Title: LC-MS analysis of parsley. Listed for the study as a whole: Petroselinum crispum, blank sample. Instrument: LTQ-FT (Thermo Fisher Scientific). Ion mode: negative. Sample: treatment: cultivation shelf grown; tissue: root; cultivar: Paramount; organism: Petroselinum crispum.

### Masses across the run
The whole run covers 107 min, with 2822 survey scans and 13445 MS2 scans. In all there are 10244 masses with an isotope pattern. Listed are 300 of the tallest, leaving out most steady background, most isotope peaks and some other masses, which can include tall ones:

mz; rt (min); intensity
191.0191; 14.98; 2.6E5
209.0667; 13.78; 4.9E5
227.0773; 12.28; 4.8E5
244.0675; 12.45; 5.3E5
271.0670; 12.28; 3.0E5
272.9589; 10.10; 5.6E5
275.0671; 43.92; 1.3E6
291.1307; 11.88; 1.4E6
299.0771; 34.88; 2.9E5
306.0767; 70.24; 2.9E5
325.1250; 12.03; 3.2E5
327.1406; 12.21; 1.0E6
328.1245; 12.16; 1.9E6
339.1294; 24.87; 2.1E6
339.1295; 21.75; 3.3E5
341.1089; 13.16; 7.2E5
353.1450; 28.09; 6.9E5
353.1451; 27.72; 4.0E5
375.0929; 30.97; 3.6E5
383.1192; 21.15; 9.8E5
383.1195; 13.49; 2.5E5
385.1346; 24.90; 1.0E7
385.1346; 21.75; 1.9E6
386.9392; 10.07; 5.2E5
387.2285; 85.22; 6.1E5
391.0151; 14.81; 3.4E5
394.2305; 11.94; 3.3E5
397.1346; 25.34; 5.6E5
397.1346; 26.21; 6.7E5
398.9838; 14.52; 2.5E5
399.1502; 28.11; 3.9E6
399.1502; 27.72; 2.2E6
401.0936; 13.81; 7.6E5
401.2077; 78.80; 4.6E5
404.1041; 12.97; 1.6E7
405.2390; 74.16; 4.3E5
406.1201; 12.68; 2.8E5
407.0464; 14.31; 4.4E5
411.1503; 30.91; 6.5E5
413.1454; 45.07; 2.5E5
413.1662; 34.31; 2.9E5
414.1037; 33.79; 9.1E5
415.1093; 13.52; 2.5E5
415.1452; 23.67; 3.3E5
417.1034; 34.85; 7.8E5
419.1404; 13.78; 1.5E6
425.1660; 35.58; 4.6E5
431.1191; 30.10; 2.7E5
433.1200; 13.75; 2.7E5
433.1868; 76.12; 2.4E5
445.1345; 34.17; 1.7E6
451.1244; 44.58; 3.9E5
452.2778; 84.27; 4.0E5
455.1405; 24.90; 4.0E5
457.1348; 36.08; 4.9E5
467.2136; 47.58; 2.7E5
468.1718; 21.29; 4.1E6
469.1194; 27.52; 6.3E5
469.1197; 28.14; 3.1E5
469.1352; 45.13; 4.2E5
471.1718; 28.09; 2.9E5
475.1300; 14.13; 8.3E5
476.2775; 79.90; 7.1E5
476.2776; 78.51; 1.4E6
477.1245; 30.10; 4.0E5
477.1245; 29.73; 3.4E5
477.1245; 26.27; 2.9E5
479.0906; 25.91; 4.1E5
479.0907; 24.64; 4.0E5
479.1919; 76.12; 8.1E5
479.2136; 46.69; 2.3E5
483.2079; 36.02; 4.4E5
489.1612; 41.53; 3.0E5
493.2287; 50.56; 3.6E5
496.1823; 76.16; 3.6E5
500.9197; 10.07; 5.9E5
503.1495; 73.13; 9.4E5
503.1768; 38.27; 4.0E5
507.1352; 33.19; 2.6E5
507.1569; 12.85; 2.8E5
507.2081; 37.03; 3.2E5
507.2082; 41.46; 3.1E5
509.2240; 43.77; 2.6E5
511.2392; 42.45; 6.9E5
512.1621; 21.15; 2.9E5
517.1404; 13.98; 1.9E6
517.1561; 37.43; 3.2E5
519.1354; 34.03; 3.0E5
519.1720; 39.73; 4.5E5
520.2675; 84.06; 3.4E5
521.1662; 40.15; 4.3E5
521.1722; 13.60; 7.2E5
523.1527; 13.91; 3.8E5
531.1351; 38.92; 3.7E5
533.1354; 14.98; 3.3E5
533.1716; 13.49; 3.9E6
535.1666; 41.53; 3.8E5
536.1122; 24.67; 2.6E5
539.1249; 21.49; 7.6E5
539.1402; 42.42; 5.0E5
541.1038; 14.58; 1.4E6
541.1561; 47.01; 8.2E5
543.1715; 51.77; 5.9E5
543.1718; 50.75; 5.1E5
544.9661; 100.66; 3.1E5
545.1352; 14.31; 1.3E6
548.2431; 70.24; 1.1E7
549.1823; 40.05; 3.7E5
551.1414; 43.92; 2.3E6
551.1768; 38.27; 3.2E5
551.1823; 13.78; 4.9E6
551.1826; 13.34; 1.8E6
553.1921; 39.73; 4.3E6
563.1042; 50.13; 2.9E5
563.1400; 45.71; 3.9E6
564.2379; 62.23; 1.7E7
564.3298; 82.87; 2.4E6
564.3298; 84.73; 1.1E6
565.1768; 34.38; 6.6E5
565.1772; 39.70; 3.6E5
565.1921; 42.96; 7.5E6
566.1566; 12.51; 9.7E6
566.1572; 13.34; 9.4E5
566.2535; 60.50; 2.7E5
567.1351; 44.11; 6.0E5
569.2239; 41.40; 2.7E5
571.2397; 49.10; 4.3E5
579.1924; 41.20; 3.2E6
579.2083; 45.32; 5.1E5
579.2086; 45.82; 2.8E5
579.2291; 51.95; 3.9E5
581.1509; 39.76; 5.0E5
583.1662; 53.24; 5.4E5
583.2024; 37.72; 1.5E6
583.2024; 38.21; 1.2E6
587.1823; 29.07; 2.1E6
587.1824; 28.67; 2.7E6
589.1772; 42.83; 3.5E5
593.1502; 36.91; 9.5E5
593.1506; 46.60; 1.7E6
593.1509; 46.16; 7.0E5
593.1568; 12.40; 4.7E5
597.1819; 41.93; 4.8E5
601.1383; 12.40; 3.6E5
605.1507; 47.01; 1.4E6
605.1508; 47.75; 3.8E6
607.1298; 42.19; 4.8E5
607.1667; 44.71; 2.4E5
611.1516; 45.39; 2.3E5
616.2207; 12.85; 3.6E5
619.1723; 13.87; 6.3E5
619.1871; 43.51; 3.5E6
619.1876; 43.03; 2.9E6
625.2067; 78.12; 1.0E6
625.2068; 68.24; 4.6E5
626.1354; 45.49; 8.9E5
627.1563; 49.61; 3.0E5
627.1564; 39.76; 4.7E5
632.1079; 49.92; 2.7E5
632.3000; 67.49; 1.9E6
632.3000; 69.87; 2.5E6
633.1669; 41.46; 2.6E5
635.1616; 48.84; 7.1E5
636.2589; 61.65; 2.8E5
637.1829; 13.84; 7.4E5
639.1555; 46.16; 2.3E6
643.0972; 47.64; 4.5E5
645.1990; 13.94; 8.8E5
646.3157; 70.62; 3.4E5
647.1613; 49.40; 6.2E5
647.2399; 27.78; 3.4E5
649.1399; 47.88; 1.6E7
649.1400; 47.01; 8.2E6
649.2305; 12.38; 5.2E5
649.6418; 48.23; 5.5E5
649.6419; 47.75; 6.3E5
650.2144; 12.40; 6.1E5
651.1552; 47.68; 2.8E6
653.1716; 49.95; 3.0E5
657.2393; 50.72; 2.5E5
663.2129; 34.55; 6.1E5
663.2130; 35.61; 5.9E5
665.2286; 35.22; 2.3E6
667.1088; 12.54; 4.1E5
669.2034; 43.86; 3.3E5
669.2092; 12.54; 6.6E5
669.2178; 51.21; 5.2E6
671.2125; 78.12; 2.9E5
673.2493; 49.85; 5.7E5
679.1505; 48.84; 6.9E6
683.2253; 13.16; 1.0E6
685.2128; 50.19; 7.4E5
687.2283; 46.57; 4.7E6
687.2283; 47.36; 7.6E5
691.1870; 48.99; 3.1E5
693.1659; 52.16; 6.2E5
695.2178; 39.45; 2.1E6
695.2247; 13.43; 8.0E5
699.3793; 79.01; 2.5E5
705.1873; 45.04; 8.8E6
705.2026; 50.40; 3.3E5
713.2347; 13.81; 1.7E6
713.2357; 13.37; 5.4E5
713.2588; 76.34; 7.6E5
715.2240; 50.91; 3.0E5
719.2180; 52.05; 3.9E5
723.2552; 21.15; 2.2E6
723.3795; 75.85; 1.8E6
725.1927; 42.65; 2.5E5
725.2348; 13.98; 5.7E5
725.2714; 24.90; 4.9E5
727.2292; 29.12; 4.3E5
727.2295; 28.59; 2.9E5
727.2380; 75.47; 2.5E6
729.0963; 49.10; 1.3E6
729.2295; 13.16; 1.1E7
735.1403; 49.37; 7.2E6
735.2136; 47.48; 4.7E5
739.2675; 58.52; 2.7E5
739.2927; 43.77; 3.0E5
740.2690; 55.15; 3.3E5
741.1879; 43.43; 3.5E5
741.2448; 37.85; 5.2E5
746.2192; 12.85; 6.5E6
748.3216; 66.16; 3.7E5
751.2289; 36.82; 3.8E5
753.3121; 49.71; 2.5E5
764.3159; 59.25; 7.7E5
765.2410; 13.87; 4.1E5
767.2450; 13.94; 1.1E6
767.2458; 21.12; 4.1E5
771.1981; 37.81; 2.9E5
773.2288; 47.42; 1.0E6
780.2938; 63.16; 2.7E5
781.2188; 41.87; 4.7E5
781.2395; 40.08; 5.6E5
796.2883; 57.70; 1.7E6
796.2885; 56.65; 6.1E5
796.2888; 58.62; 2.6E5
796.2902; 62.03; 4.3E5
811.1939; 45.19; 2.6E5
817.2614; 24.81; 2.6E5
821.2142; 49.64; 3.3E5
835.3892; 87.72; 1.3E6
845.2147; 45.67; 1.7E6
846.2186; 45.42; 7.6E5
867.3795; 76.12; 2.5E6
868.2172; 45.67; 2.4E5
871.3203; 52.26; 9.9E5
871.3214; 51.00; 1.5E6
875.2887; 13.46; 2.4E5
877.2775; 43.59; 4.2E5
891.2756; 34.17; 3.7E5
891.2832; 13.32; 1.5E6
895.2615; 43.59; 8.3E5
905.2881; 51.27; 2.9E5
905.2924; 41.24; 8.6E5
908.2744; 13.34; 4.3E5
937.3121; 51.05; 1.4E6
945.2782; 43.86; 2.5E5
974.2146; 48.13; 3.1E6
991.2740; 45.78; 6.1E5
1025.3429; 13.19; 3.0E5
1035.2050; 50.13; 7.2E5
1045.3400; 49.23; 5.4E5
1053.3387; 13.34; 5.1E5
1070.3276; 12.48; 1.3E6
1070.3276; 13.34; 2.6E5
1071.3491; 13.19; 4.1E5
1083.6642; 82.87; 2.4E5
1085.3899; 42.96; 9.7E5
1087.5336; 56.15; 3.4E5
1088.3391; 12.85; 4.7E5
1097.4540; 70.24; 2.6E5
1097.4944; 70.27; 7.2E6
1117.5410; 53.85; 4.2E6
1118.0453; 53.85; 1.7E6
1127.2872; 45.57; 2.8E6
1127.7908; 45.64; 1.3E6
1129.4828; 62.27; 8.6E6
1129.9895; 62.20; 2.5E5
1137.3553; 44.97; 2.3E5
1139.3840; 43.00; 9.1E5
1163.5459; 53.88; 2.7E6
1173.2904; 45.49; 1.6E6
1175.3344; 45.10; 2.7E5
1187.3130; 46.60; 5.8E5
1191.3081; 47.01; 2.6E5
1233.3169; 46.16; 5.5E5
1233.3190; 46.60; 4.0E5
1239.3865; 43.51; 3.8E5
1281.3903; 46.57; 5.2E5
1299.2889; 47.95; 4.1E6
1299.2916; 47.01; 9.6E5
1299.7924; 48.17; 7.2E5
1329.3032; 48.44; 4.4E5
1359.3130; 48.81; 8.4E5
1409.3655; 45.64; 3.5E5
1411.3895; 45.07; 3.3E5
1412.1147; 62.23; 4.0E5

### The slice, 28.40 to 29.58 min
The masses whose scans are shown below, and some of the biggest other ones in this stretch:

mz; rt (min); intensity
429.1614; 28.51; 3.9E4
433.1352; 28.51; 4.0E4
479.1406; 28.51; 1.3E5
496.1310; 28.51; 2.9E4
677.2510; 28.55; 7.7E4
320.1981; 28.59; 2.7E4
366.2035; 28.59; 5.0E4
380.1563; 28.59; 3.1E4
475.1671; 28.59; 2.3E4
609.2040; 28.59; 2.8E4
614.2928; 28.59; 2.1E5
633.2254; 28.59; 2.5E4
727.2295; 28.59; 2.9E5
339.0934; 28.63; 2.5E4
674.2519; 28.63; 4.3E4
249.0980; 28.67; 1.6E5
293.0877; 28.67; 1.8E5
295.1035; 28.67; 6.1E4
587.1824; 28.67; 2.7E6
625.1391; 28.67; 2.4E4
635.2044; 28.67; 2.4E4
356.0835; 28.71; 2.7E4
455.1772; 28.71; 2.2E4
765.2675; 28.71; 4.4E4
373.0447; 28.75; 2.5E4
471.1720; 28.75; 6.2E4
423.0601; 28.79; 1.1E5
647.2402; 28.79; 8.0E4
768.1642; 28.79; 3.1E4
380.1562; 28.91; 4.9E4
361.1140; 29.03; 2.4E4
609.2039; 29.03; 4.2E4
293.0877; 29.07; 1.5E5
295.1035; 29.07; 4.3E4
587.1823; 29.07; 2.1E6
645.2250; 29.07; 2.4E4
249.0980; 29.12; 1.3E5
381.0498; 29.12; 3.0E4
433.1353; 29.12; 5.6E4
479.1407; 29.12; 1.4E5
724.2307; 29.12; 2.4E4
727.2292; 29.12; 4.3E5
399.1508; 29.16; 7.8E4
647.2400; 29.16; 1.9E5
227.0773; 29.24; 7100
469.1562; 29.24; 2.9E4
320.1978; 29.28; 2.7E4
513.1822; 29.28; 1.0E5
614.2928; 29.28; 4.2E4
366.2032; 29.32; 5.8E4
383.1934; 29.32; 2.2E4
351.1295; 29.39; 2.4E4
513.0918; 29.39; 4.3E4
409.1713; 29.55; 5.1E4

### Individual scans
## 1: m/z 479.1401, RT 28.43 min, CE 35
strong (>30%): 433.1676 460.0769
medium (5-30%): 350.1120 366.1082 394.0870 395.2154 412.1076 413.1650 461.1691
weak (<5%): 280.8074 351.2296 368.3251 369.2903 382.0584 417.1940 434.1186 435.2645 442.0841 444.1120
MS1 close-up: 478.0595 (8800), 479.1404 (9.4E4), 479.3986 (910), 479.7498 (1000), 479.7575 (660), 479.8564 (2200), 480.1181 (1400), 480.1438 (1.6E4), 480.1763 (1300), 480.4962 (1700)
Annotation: Ion formula probably C19H27O14-. Another ion of the same compound would help confirm this. Much of the strong signal is not assigned to this ion.

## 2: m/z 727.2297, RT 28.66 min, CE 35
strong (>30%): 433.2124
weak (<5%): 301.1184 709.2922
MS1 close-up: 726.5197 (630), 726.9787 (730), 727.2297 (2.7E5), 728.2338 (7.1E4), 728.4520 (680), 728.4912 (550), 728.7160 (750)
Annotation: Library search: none. Ranked ion formulas (unconfirmed): C23H44N4O20P- 0.32.

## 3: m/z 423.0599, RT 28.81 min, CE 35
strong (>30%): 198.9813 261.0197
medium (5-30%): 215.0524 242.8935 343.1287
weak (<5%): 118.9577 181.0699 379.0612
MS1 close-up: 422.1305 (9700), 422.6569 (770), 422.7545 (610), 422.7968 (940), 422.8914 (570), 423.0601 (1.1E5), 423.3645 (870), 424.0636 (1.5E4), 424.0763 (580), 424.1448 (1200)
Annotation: Composition C15H19O12S-; not identified further. This scan alone may not settle the call. Much of the strong signal is not assigned to this ion.

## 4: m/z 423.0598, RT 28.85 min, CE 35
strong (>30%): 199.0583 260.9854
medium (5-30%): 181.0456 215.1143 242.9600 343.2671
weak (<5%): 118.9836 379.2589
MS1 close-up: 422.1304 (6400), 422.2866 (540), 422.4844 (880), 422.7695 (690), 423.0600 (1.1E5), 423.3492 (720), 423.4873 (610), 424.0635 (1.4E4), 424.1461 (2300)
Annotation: C15H19O12S-; most likely C15H20O12S as [M-H]-. No structure assigned. This scan alone may not settle the call.
Peak formulas, by exact mass: m/z 199.0583 C13H11S-
Candidates for C15H20O12S [M-H]-, with the chance of each: O=C(O)C(Cc1ccc(OS(=O)(=O)O)cc1)OC1OC(CO)C(O)C(O)C1O (in silico) (7%); O=C(OC1OC(CO)C(O)C(O)C1O)C(O)Cc1ccc(OS(=O)(=O)O)cc1 (in silico) (5%); other (88%)

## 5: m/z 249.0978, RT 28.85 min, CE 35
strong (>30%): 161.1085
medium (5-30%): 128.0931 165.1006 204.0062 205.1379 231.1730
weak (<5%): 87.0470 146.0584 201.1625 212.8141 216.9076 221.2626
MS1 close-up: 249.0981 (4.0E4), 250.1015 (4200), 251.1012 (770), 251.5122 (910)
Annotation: Ion formula probably C10H17O7-. Another ion of the same compound would help confirm this. Much of the strong signal is not assigned to this ion.

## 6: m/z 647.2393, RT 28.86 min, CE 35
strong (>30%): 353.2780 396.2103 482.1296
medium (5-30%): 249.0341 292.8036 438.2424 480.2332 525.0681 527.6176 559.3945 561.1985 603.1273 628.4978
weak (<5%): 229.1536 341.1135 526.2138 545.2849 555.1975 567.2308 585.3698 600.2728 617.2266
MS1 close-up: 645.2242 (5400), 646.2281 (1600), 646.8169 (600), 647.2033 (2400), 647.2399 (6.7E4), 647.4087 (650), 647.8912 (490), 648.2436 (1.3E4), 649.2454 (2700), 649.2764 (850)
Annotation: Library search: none. Ranked ion formulas (unconfirmed): C30H39N4O10S- 0.10.

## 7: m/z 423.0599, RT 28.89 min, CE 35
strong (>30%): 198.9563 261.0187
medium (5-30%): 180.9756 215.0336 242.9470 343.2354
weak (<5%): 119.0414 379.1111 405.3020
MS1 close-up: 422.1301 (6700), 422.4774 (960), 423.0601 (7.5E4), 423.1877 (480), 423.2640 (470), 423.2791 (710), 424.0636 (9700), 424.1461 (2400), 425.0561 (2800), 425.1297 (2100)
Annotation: Composition C15H19O12S-; not identified further. This scan alone may not settle the call.

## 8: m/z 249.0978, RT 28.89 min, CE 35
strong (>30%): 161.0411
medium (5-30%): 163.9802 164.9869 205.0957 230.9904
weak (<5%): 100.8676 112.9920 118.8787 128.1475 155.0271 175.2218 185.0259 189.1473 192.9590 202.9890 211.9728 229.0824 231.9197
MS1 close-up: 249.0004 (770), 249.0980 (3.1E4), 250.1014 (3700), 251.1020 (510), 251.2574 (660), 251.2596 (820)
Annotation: Ion formula probably C10H17O7-. Another ion of the same compound would help confirm this. Much of the strong signal is not assigned to this ion.

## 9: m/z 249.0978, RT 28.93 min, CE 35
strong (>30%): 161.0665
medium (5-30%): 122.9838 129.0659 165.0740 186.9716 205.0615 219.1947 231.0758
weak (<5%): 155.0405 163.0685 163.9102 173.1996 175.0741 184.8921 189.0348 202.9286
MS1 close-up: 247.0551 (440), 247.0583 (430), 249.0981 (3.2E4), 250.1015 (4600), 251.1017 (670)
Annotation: Ion formula probably C10H17O7-. Another ion of the same compound would help confirm this.

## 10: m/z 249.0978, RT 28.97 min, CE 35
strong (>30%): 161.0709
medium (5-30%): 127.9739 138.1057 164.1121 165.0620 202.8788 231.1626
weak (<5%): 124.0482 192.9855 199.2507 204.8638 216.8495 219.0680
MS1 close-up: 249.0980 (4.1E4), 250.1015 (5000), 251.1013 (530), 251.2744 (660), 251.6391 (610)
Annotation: Ion formula probably C10H17O7-. Another ion of the same compound would help confirm this. Much of the strong signal is not assigned to this ion.

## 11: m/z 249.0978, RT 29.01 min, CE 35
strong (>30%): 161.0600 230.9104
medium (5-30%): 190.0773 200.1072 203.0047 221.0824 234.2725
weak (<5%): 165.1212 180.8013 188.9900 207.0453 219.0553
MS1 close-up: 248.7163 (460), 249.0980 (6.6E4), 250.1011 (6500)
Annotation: Ion formula probably C10H17O7-. Another ion of the same compound would help confirm this.

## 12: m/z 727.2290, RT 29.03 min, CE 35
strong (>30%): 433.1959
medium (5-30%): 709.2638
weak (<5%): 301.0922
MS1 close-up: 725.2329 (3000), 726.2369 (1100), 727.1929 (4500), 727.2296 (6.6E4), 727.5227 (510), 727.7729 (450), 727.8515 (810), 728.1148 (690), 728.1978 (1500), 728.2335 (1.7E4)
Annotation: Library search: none. Ranked ion formulas (unconfirmed): C23H44N4O20P- 0.66.

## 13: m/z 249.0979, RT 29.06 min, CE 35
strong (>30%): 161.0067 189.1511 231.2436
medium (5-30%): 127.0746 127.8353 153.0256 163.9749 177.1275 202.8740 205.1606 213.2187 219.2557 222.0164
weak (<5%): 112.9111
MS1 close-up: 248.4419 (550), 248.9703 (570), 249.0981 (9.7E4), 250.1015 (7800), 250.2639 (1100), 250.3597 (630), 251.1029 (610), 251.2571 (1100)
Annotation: Ion formula probably C10H17O7-. Another ion of the same compound would help confirm this. Much of the strong signal is not assigned to this ion.

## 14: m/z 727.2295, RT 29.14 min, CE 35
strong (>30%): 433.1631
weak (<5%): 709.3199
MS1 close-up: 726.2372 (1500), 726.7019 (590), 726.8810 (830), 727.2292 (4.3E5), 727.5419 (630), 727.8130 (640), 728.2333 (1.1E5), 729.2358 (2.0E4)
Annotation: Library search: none. Ranked ion formulas (unconfirmed): C33H45O14P2- 0.30.

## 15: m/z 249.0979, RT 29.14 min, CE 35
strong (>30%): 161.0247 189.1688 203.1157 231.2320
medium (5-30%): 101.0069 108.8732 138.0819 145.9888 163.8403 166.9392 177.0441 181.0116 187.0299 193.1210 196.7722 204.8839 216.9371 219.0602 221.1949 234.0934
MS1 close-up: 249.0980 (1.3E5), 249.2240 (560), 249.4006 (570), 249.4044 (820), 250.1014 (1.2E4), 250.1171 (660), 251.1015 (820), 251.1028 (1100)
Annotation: Ion formula probably C10H17O7-. This scan alone may not settle the call. Much of the strong signal is not assigned to this ion.

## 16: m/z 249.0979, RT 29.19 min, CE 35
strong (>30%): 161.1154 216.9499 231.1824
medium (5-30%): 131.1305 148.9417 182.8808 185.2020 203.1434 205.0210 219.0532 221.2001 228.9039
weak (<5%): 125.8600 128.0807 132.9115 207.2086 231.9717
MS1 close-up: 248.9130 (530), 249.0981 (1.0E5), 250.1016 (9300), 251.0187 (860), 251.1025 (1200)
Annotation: Ion formula probably C10H17O7-. This scan alone may not settle the call. Much of the strong signal is not assigned to this ion.

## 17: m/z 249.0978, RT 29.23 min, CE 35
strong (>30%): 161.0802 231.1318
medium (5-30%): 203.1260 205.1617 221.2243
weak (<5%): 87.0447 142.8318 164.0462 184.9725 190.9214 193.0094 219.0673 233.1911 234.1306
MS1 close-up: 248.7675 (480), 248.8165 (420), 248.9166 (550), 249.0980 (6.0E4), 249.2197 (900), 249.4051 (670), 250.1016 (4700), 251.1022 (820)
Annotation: Ion formula probably C10H17O7-. This scan alone may not settle the call. Much of the strong signal is not assigned to this ion.

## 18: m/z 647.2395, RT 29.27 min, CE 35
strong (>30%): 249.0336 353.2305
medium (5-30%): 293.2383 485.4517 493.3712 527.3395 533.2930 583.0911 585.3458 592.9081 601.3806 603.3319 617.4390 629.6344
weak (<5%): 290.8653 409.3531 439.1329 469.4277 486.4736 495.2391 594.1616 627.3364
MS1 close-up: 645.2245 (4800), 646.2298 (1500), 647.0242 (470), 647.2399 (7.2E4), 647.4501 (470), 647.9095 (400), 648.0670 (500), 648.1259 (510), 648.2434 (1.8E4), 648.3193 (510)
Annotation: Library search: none. Ranked ion formulas (unconfirmed): C38H35N2O8- 0.13.

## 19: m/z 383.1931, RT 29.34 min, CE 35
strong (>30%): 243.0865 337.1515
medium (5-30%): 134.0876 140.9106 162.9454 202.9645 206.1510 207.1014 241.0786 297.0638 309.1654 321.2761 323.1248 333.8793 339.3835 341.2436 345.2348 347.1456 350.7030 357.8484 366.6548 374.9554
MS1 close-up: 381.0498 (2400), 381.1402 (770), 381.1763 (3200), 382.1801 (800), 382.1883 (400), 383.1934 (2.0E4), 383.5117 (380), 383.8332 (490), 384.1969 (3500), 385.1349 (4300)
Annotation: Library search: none. Ranked ion formulas (unconfirmed): C17H27N4O6- 0.09. Precursor loses C2H6O to 337.1515.

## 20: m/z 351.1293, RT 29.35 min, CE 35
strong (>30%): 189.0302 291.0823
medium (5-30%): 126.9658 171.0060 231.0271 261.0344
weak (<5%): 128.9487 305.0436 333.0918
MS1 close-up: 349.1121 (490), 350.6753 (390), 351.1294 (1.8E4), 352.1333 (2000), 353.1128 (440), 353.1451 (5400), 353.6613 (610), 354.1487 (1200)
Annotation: Ion formula probably C14H23O10-. This scan alone may not settle the call. Much of the strong signal is not assigned to this ion.

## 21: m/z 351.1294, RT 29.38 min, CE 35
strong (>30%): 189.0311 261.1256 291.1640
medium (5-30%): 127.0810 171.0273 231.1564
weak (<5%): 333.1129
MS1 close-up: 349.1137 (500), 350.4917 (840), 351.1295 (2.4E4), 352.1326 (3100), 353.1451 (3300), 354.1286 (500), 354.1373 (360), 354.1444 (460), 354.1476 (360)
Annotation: Ion formula probably C14H23O10-. This scan alone may not settle the call. Much of the strong signal is not assigned to this ion.

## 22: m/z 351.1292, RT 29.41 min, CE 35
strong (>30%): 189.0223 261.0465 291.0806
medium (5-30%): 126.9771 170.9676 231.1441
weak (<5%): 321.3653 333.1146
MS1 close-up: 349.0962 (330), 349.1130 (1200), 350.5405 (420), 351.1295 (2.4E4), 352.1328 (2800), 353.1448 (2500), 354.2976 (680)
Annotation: Ion formula probably C14H23O10-. This scan alone may not settle the call. Much of the strong signal is not assigned to this ion.

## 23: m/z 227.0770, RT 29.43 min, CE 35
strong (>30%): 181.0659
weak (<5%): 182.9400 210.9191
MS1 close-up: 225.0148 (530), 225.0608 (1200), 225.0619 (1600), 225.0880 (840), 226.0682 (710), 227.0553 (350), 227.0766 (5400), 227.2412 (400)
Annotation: Ion formula probably C7H15O8-. Much of the strong signal is not assigned to this ion.

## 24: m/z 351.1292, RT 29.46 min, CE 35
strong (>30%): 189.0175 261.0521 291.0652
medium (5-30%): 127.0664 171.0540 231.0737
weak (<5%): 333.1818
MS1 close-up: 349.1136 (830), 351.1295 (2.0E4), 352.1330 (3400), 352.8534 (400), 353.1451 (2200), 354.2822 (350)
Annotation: Ion formula probably C14H23O10-. This scan alone may not settle the call. Much of the strong signal is not assigned to this ion.

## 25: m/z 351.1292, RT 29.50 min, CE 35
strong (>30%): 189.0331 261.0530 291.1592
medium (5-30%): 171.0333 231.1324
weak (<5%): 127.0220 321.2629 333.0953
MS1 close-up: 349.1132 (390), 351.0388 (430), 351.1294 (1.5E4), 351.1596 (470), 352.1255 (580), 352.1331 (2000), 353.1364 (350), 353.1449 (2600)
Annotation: Ion formula probably C14H23O10-. This scan alone may not settle the call. Much of the strong signal is not assigned to this ion.

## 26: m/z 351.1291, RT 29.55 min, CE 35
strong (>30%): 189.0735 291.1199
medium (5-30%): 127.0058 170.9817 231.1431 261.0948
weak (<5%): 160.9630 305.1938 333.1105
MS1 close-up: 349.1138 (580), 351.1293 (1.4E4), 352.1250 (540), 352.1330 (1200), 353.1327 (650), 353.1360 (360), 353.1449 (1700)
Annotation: Ion formula probably C14H23O10-. This scan alone may not settle the call. Much of the strong signal is not assigned to this ion.

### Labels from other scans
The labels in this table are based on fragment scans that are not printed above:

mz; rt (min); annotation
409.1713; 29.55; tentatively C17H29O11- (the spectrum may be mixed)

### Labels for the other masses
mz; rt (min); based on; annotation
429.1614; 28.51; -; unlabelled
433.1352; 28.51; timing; probably [M-H]- of the molecule that gives 479.1406 (tentatively C18H26O12)
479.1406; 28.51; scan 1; tentatively C19H27O14- (the spectrum may be mixed), which with 433.1352 and 496.1310 fits [M+HCOO]- of C18H26O12
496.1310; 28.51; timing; probably [M+NO3]- of the molecule that gives 479.1406 (tentatively C18H26O12)
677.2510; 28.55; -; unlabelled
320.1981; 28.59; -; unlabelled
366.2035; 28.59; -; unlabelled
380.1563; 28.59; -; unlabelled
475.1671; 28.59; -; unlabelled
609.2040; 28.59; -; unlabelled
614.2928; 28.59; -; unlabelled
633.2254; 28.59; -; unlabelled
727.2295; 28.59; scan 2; unlabelled
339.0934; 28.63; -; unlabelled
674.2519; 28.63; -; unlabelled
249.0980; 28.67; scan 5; tentatively C10H17O7- (the spectrum may be mixed)
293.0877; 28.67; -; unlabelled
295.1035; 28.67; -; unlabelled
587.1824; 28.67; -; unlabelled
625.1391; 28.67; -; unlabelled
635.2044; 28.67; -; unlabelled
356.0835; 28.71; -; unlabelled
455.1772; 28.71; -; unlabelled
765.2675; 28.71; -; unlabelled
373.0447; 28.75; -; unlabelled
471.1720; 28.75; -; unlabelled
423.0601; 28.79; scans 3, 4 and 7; probably C15H20O12S [M-H]-
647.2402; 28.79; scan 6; unlabelled
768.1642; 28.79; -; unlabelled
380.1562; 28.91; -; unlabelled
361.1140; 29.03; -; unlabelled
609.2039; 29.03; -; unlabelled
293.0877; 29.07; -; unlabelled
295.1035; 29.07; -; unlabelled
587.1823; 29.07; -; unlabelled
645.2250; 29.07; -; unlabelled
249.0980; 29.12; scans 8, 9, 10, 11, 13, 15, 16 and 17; tentatively C10H17O7- (the spectrum may be mixed)
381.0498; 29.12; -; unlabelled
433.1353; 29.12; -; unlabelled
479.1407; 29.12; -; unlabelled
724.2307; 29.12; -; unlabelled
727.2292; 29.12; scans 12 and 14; unlabelled
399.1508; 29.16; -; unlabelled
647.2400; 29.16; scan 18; unlabelled
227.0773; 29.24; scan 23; tentatively C7H15O8- (the spectrum may be mixed)
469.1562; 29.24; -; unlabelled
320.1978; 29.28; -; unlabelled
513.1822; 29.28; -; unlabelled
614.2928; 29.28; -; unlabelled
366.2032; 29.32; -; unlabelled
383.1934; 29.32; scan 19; unlabelled
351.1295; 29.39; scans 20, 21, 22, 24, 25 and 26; tentatively C14H23O10- (the spectrum may be mixed)
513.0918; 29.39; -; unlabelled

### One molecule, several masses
- At 28.51 min, 3 masses probably come from one molecule, C18H26O12: 479.1406 [M+HCOO]-, 433.1352 [M-H]- and 496.1310 [M+NO3]-.